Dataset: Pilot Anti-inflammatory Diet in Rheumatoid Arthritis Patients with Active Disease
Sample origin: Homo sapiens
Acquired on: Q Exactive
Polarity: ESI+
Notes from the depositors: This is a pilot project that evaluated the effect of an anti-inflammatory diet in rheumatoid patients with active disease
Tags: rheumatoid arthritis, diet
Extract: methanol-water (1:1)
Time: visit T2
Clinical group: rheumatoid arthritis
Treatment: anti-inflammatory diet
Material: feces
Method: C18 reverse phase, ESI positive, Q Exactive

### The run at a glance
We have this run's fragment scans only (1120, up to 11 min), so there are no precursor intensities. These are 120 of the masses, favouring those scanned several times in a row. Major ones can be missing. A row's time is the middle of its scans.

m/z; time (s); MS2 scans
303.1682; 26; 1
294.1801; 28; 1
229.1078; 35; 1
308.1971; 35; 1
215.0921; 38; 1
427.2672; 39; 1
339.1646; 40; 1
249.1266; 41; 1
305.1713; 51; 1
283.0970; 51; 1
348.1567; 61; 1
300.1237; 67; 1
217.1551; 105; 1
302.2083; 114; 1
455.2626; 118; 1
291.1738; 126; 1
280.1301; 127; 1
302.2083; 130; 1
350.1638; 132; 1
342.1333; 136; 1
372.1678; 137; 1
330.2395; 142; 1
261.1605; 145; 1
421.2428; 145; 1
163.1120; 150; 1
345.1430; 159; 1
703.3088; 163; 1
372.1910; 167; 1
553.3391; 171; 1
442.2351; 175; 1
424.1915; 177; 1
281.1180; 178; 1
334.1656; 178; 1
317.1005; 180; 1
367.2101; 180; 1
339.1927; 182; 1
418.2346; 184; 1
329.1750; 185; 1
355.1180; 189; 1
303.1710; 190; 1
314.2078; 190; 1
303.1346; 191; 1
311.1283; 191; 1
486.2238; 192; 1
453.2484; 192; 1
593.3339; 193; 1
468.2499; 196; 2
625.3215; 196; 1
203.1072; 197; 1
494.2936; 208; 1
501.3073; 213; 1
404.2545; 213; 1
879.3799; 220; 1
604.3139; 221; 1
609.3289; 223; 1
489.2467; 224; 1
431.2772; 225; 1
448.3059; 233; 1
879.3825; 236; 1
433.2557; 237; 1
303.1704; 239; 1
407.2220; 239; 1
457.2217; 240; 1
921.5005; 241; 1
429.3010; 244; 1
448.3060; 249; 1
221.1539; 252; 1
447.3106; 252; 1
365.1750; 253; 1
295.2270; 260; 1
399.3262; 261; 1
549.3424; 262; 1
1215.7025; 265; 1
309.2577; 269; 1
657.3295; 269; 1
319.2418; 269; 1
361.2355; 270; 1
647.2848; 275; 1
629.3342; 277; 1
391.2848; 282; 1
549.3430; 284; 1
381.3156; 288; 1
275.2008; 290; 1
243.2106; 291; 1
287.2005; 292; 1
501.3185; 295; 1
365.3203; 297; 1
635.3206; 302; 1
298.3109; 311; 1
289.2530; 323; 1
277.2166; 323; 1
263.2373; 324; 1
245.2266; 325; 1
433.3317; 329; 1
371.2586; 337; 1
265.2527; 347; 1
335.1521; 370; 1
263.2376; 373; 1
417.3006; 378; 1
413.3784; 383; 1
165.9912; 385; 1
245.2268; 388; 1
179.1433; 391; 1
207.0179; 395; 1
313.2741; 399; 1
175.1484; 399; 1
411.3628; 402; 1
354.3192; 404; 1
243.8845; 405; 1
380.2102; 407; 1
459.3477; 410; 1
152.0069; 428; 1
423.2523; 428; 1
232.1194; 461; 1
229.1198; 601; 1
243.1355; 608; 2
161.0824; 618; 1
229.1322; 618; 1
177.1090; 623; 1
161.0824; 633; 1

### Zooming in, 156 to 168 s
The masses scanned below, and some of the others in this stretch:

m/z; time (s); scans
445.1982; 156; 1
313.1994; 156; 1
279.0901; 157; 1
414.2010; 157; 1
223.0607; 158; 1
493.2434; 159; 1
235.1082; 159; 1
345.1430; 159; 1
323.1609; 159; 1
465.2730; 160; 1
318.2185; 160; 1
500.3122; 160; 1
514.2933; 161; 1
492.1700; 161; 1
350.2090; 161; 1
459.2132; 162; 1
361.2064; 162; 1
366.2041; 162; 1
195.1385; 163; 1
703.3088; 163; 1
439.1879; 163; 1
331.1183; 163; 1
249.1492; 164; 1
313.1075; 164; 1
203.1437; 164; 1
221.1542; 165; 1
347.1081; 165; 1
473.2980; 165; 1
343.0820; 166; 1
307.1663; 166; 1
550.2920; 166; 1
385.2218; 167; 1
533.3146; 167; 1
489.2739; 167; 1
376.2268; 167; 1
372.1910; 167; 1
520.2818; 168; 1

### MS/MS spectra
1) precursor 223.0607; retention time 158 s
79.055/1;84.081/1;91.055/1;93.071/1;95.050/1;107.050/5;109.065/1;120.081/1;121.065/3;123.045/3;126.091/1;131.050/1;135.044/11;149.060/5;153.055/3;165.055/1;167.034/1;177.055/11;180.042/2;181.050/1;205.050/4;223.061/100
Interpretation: The ion is best explained as C11H11O5+.
Peak assignments: 79.055 C6H7+; 91.055 C7H7+; 93.071 C7H9+; 95.050 C6H7O+; 107.050 C7H7O+; 109.065 C7H9O+; 121.065 C8H9O+; 123.045 C7H7O2+; 131.050 C9H7O+ (loss of C2H4O4); 135.044 C8H7O2+ (loss of C3H4O3); 149.060 C9H9O2+ (loss of C2H2O3); 153.055 C8H9O3+ (loss of C3H2O2); 165.055 C9H9O3+ (loss of C2H2O2); 167.034 C8H7O4+ (loss of C3H4O); 177.055 C10H9O3+ (loss of CH2O2); 180.042 C9H8O4+•; 181.050 C9H9O4+ (loss of C2H2O); 205.050 C11H9O4+ (loss of H2O); 223.061 C11H11O5+ (precursor)

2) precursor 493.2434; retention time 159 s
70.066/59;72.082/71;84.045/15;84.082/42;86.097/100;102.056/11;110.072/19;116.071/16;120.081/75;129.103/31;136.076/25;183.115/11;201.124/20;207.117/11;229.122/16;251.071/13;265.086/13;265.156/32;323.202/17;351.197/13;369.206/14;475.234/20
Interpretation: Losses from the precursor: H2O to 475.234. Fragments with one fitting formula: 136.076 C8H10NO+, 129.103 C6H13N2O+, 120.081 C8H10N+, 116.071 C5H10NO2+, 110.072 C5H8N3+, 102.056 C4H8NO2+, 86.097 C5H12N+, 84.082 C5H10N+, 84.045 C4H6NO+, 72.082 C4H10N+. Possible markers: 136.076 (tyrosine immonium), 120.081 (phenylalanine immonium), 110.072 (histidine immonium).

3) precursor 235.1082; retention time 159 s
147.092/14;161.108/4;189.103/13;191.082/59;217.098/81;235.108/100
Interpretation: Composition C12H15N2O3+; not identified further. Estimated probability 1.00.
Peak assignments: 147.092 C9H11N2+ (loss of C3H4O3); 161.108 C10H13N2+ (loss of C2H2O3); 189.103 C11H13N2O+ (loss of CH2O2); 191.082 C10H11N2O2+ (loss of C2H4O); 217.098 C12H13N2O2+ (loss of H2O); 235.108 C12H15N2O3+ (precursor)

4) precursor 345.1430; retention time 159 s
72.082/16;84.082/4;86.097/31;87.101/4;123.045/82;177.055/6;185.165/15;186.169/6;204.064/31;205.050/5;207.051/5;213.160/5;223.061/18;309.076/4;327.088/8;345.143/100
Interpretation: Fragments with one fitting formula: 123.045 C7H7O2+, 86.097 C5H12N+, 72.082 C4H10N+. Possible markers: 86.097 (leucine or isoleucine immonium). Ranked ion formulas (unconfirmed): C16H22N2NaO5+, score 0.08.

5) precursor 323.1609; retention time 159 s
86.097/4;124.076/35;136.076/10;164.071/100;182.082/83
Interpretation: Best ion formula, uncertain: C16H23N2O5+. Estimated probability 0.51.
Peak assignments: 86.097 C5H12N+; 124.076 C7H10NO+; 136.076 C8H10NO+; 164.071 C9H10NO2+; 182.082 C9H12NO3+

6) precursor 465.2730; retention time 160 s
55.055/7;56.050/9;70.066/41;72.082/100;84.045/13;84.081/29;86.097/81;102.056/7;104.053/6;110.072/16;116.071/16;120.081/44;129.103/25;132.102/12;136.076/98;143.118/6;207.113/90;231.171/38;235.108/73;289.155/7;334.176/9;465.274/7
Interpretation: Ion C23H37N4O6+, likely [M+H]+ of C23H36N4O6; structure open. Estimated probability 0.97.
Peak assignments: 55.055 C4H7+; 56.050 C3H6N+; 70.066 C4H8N+; 72.082 C4H10N+; 84.045 C4H6NO+; 84.081 C5H10N+; 86.097 C5H12N+; 102.056 C4H8NO2+; 110.072 C5H8N3+; 116.071 C5H10NO2+; 120.081 C8H10N+; 129.103 C6H13N2O+; 132.102 C6H14NO2+; 136.076 C8H10NO+; 143.118 C7H15N2O+; 207.113 C11H15N2O2+; 231.171 C11H23N2O3+; 235.108 C12H15N2O3+; 289.155 C16H21N2O3+; 334.176 C17H24N3O4+; 465.274 C23H37N4O6+ (precursor)

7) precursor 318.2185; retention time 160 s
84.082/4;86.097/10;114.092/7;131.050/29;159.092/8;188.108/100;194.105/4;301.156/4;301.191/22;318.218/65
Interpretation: Best ion formula, uncertain: C18H28N3O2+. Estimated probability 0.56.
Peak assignments: 84.082 C5H10N+; 86.097 C5H12N+; 114.092 C6H12NO+; 131.050 C9H7O+; 159.092 C10H11N2+; 188.108 C12H14NO+; 301.191 C18H25N2O2+ (loss of NH3); 318.218 C18H28N3O2+ (precursor)
Structure candidates for C18H27N3O2 [M+H]+, most likely first: CC(=O)NCCCCNCCCNC(=O)C=Cc1ccccc1 (in silico) (13%); other (87%)

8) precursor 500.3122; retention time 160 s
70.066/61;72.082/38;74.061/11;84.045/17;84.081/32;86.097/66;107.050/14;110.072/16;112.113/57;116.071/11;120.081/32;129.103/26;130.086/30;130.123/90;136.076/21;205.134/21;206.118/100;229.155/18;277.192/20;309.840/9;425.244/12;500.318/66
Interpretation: Ranked ion formulas (unconfirmed): C28H42N3O5+, score 0.78. If right, neutral C28H41N3O5, [M+H]+. Assuming C28H42N3O5+: fragments: 425.244 C25H33N2O4+, 277.192 C16H25N2O2+, 229.155 C11H21N2O3+, 206.118 C12H16NO2+, 205.134 C12H17N2O+, 136.076 C8H10NO+, 130.123 C7H16NO+, 130.086 C6H12NO2+, 129.103 C6H13N2O+, 120.081 C8H10N+, 116.071 C5H10NO2+, 112.113 C7H14N+, 110.072 C5H8N3+, 107.050 C7H7O+, 86.097 C5H12N+, 84.081 C5H10N+, 84.045 C4H6NO+, 74.061 C3H8NO+, 72.082 C4H10N+, 70.066 C4H8N+.

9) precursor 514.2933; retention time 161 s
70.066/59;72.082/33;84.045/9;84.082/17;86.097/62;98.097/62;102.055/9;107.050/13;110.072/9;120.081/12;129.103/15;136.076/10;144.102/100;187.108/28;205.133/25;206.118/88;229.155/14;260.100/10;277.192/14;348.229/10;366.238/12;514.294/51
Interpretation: Fragments with one fitting formula: 144.102 C7H14NO2+, 136.076 C8H10NO+, 129.103 C6H13N2O+, 120.081 C8H10N+, 107.050 C7H7O+, 102.055 C4H8NO2+, 98.097 C6H12N+, 86.097 C5H12N+, 84.082 C5H10N+, 84.045 C4H6NO+, 70.066 C4H8N+. Possible markers: 86.097 (leucine or isoleucine immonium), 84.082 (lysine or pipecolate immonium), 70.066 (proline immonium). Ranked ion formulas (unconfirmed): C28H40N3O6+, score 0.13.

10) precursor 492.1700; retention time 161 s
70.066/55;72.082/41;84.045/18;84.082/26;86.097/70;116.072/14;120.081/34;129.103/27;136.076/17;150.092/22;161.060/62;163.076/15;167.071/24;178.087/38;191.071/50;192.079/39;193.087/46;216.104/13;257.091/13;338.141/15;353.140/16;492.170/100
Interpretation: Fragments with one fitting formula: 150.092 C9H12NO+, 136.076 C8H10NO+, 129.103 C6H13N2O+, 120.081 C8H10N+, 116.072 C5H10NO2+, 86.097 C5H12N+, 84.082 C5H10N+, 72.082 C4H10N+, 70.066 C4H8N+. Possible markers: 136.076 (tyrosine immonium), 120.081 (phenylalanine immonium), 86.097 (leucine or isoleucine immonium).

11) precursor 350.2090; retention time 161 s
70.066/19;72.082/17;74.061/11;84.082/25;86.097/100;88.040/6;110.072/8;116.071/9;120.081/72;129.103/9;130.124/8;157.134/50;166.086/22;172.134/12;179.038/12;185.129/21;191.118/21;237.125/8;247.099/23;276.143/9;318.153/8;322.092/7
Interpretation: Ion C18H28N3O4+, likely [M+H]+ of C18H27N3O4; structure open. Estimated probability 0.96. Likely class: Polypeptides.
Peak assignments: 70.066 C4H8N+; 72.082 C4H10N+; 74.061 C3H8NO+; 84.082 C5H10N+; 86.097 C5H12N+; 88.040 C3H6NO2+; 110.072 C5H8N3+; 116.071 C5H10NO2+; 120.081 C8H10N+; 129.103 C6H13N2O+; 130.124 C7H16NO+; 157.134 C8H17N2O+; 166.086 C9H12NO2+; 172.134 C9H18NO2+; 185.129 C9H17N2O2+; 191.118 C11H15N2O+; 237.125 C12H17N2O3+
Structure candidates for C18H27N3O4 [M+H]+, most likely first: Leu-Ala-Phe, CC(C)CC(N)C(=O)NC(C)C(=O)NC(Cc1ccccc1)C(=O)O (8%); Ala-Ile-Phe, CCC(C)C(NC(=O)C(C)N)C(=O)NC(Cc1ccccc1)C(=O)O (4%); other (88%)

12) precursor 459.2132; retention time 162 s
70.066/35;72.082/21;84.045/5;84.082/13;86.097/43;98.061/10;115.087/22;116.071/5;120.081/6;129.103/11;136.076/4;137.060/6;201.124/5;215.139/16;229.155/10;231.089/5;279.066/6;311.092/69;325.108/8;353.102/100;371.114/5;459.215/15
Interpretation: Fragments with one fitting formula: 129.103 C6H13N2O+, 120.081 C8H10N+, 116.071 C5H10NO2+, 115.087 C5H11N2O+, 98.061 C5H8NO+, 86.097 C5H12N+, 84.082 C5H10N+, 84.045 C4H6NO+, 72.082 C4H10N+, 70.066 C4H8N+. Possible markers: 86.097 (leucine or isoleucine immonium), 70.066 (proline immonium). Ranked ion formulas (unconfirmed): C24H31N2O7+, score 0.39.

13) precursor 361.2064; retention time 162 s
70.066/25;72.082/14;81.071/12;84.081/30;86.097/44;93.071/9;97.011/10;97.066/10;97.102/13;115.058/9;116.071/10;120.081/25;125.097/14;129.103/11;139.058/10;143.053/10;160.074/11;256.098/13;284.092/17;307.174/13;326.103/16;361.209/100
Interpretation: Fragments with one fitting formula: 129.103 C6H13N2O+, 125.097 C8H13O+, 120.081 C8H10N+, 116.071 C5H10NO2+, 97.102 C7H13+, 97.066 C6H9O+, 93.071 C7H9+, 86.097 C5H12N+, 84.081 C5H10N+, 81.071 C6H9+, 72.082 C4H10N+, 70.066 C4H8N+. Possible markers: 120.081 (phenylalanine immonium), 86.097 (leucine or isoleucine immonium), 84.081 (lysine or pipecolate immonium).

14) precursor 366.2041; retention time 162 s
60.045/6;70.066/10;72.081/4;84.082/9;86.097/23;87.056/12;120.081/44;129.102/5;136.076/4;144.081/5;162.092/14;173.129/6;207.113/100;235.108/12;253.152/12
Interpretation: Ion C18H28N3O5+, likely [M+H]+ of C18H27N3O5; structure open. Estimated probability 0.96. Likely class: Polypeptides.
Peak assignments: 60.045 C2H6NO+; 70.066 C4H8N+; 72.081 C4H10N+; 84.082 C5H10N+; 86.097 C5H12N+; 87.056 C3H7N2O+; 120.081 C8H10N+; 129.102 C6H13N2O+; 136.076 C8H10NO+; 144.081 C10H10N+; 162.092 C10H12NO+; 173.129 C8H17N2O2+; 207.113 C11H15N2O2+; 235.108 C12H15N2O3+
Structure candidates for C18H27N3O5 [M+H]+, most likely first: Ser-Phe-Leu, CC(C)CC(NC(=O)C(Cc1ccccc1)NC(=O)C(N)CO)C(=O)O (20%); Ser-Phe-Ile, CCC(C)C(NC(=O)C(Cc1ccccc1)NC(=O)C(N)CO)C(=O)O (14%); other (66%)

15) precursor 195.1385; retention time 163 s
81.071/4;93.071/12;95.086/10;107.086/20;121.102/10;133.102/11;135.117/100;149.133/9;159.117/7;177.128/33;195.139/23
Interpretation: Composition C12H19O2+; not identified further. Estimated probability 1.00. Likely class: Lactones.
Peak assignments: 81.071 C6H9+; 93.071 C7H9+; 95.086 C7H11+; 107.086 C8H11+ (loss of C4H8O2); 121.102 C9H13+ (loss of C3H6O2); 133.102 C10H13+ (loss of C2H6O2); 135.117 C10H15+ (loss of C2H4O2); 149.133 C11H17+ (loss of CH2O2); 159.117 C12H15+ (loss of 2 H2O); 177.128 C12H17O+ (loss of H2O); 195.139 C12H19O2+ (precursor)

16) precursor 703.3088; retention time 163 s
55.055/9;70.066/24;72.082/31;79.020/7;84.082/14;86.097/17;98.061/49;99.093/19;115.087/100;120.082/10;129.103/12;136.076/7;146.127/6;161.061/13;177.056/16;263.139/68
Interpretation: Fragments with one fitting formula: 136.076 C8H10NO+, 129.103 C6H13N2O+, 115.087 C5H11N2O+, 99.093 C5H11N2+, 98.061 C5H8NO+, 55.055 C4H7+. Ranked ion formulas (unconfirmed): C35H47N2O13+, score 0.19.

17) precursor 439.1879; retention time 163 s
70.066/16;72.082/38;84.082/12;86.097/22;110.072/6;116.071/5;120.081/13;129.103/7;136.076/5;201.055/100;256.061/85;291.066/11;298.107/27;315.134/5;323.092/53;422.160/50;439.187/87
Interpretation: Ion C24H27N2O6+, likely [M+H]+ of C24H26N2O6; structure open. Estimated probability 0.84.
Peak assignments: 70.066 C4H8N+; 72.082 C4H10N+; 84.082 C5H10N+; 86.097 C5H12N+; 116.071 C5H10NO2+; 120.081 C8H10N+; 129.103 C6H13N2O+; 136.076 C8H10NO+; 201.055 C12H9O3+; 256.061 C14H10NO4+; 291.066 C18H11O4+; 298.107 C17H16NO4+; 315.134 C17H19N2O4+; 323.092 C19H15O5+; 422.160 C24H24NO6+ (loss of NH3); 439.187 C24H27N2O6+ (precursor)

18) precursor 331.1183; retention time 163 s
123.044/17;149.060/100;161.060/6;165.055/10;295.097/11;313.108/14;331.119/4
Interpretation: Ion C18H19O6+, likely [M+H]+ of C18H18O6; structure open. Estimated probability 0.99. Likely class: Furanoid lignans.
Peak assignments: 123.044 C7H7O2+; 149.060 C9H9O2+; 161.060 C10H9O2+; 165.055 C9H9O3+; 295.097 C18H15O4+ (loss of 2 H2O); 313.108 C18H17O5+ (loss of H2O); 331.119 C18H19O6+ (precursor)
Structure candidates for C18H18O6 [M+H]+, most likely first: 3,4-bis[(3,4-dihydroxyphenyl)methyl]oxolan-2-one, O=C1OCC(Cc2ccc(O)c(O)c2)C1Cc1ccc(O)c(O)c1 (13%); O=C1OCC(Cc2cc(O)cc(O)c2)C1Cc1cc(O)cc(O)c1 (in silico) (6%); other (81%)

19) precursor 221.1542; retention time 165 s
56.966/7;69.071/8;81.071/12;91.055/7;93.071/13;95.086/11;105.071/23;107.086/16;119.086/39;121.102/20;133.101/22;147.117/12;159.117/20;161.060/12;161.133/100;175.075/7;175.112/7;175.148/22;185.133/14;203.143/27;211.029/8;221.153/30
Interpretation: Composition C14H21O2+; not identified further. Estimated probability 1.00.
Peak assignments: 69.071 C5H9+; 81.071 C6H9+; 91.055 C7H7+; 93.071 C7H9+; 95.086 C7H11+; 105.071 C8H9+; 107.086 C8H11+; 119.086 C9H11+; 121.102 C9H13+; 133.101 C10H13+ (loss of C4H8O2); 147.117 C11H15+ (loss of C3H6O2); 159.117 C12H15+ (loss of C2H6O2); 161.133 C12H17+ (loss of C2H4O2); 175.112 C12H15O+ (loss of C2H6O); 175.148 C13H19+ (loss of CH2O2); 185.133 C14H17+ (loss of 2 H2O); 203.143 C14H19O+ (loss of H2O); 221.153 C14H21O2+ (precursor)

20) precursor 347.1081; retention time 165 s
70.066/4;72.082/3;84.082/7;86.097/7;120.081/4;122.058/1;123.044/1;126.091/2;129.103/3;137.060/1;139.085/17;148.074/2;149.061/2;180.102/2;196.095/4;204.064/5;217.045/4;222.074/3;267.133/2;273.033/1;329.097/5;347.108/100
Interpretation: Losses from the precursor: H2O to 329.097. Fragments with one fitting formula: 129.103 C6H13N2O+, 126.091 C7H12NO+, 123.044 C7H7O2+, 120.081 C8H10N+, 86.097 C5H12N+, 84.082 C5H10N+, 70.066 C4H8N+. Possible markers: 120.081 (phenylalanine immonium), 86.097 (leucine or isoleucine immonium), 84.082 (lysine or pipecolate immonium). Ranked ion formulas (unconfirmed): C12H16N6NaO5+, score 0.16.

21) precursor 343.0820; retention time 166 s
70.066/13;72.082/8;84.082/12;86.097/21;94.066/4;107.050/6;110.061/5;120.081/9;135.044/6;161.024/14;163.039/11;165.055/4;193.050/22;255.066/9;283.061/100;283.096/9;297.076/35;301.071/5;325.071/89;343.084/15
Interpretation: Losses from the precursor: H2O to 325.071, CH2O2 to 297.076, C2H4O2 to 283.061. Fragments with one fitting formula: 120.081 C8H10N+, 107.050 C7H7O+, 86.097 C5H12N+, 84.082 C5H10N+, 72.082 C4H10N+. Possible markers: 86.097 (leucine or isoleucine immonium). Ranked ion formulas (unconfirmed): C16H17ClN2NaO3+, score 0.09.

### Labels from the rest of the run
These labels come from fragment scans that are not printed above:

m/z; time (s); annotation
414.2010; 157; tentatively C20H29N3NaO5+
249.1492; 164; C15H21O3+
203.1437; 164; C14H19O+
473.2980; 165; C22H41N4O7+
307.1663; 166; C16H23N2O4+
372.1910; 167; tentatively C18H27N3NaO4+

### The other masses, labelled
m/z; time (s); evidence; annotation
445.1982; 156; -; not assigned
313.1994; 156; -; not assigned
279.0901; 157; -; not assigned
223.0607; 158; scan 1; C11H11O5+
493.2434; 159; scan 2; not assigned
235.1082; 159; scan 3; C12H15N2O3+
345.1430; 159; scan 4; not assigned
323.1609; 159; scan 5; tentatively C16H23N2O5+
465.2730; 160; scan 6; probably C23H36N4O6 [M+H]+
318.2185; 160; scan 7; tentatively C18H28N3O2+
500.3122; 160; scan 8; not assigned
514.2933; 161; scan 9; not assigned
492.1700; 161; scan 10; not assigned
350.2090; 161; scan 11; probably C18H27N3O4 [M+H]+
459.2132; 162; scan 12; not assigned
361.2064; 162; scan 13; not assigned
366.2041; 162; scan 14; probably C18H27N3O5 [M+H]+
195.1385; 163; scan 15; C12H19O2+
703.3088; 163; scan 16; not assigned
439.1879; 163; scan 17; probably C24H26N2O6 [M+H]+
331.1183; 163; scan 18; probably C18H18O6 [M+H]+
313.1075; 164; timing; probably [M+H-H2O]+ of the molecule that gives 331.1183 (C18H18O6)
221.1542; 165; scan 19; C14H21O2+
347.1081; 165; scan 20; not assigned
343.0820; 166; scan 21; not assigned
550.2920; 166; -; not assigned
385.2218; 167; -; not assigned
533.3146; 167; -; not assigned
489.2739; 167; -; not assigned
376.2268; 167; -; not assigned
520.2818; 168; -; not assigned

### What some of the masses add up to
- At 163 s, 2 masses probably come from one molecule, C18H18O6: 331.1183 [M+H]+ and 313.1075 [M+H-H2O]+.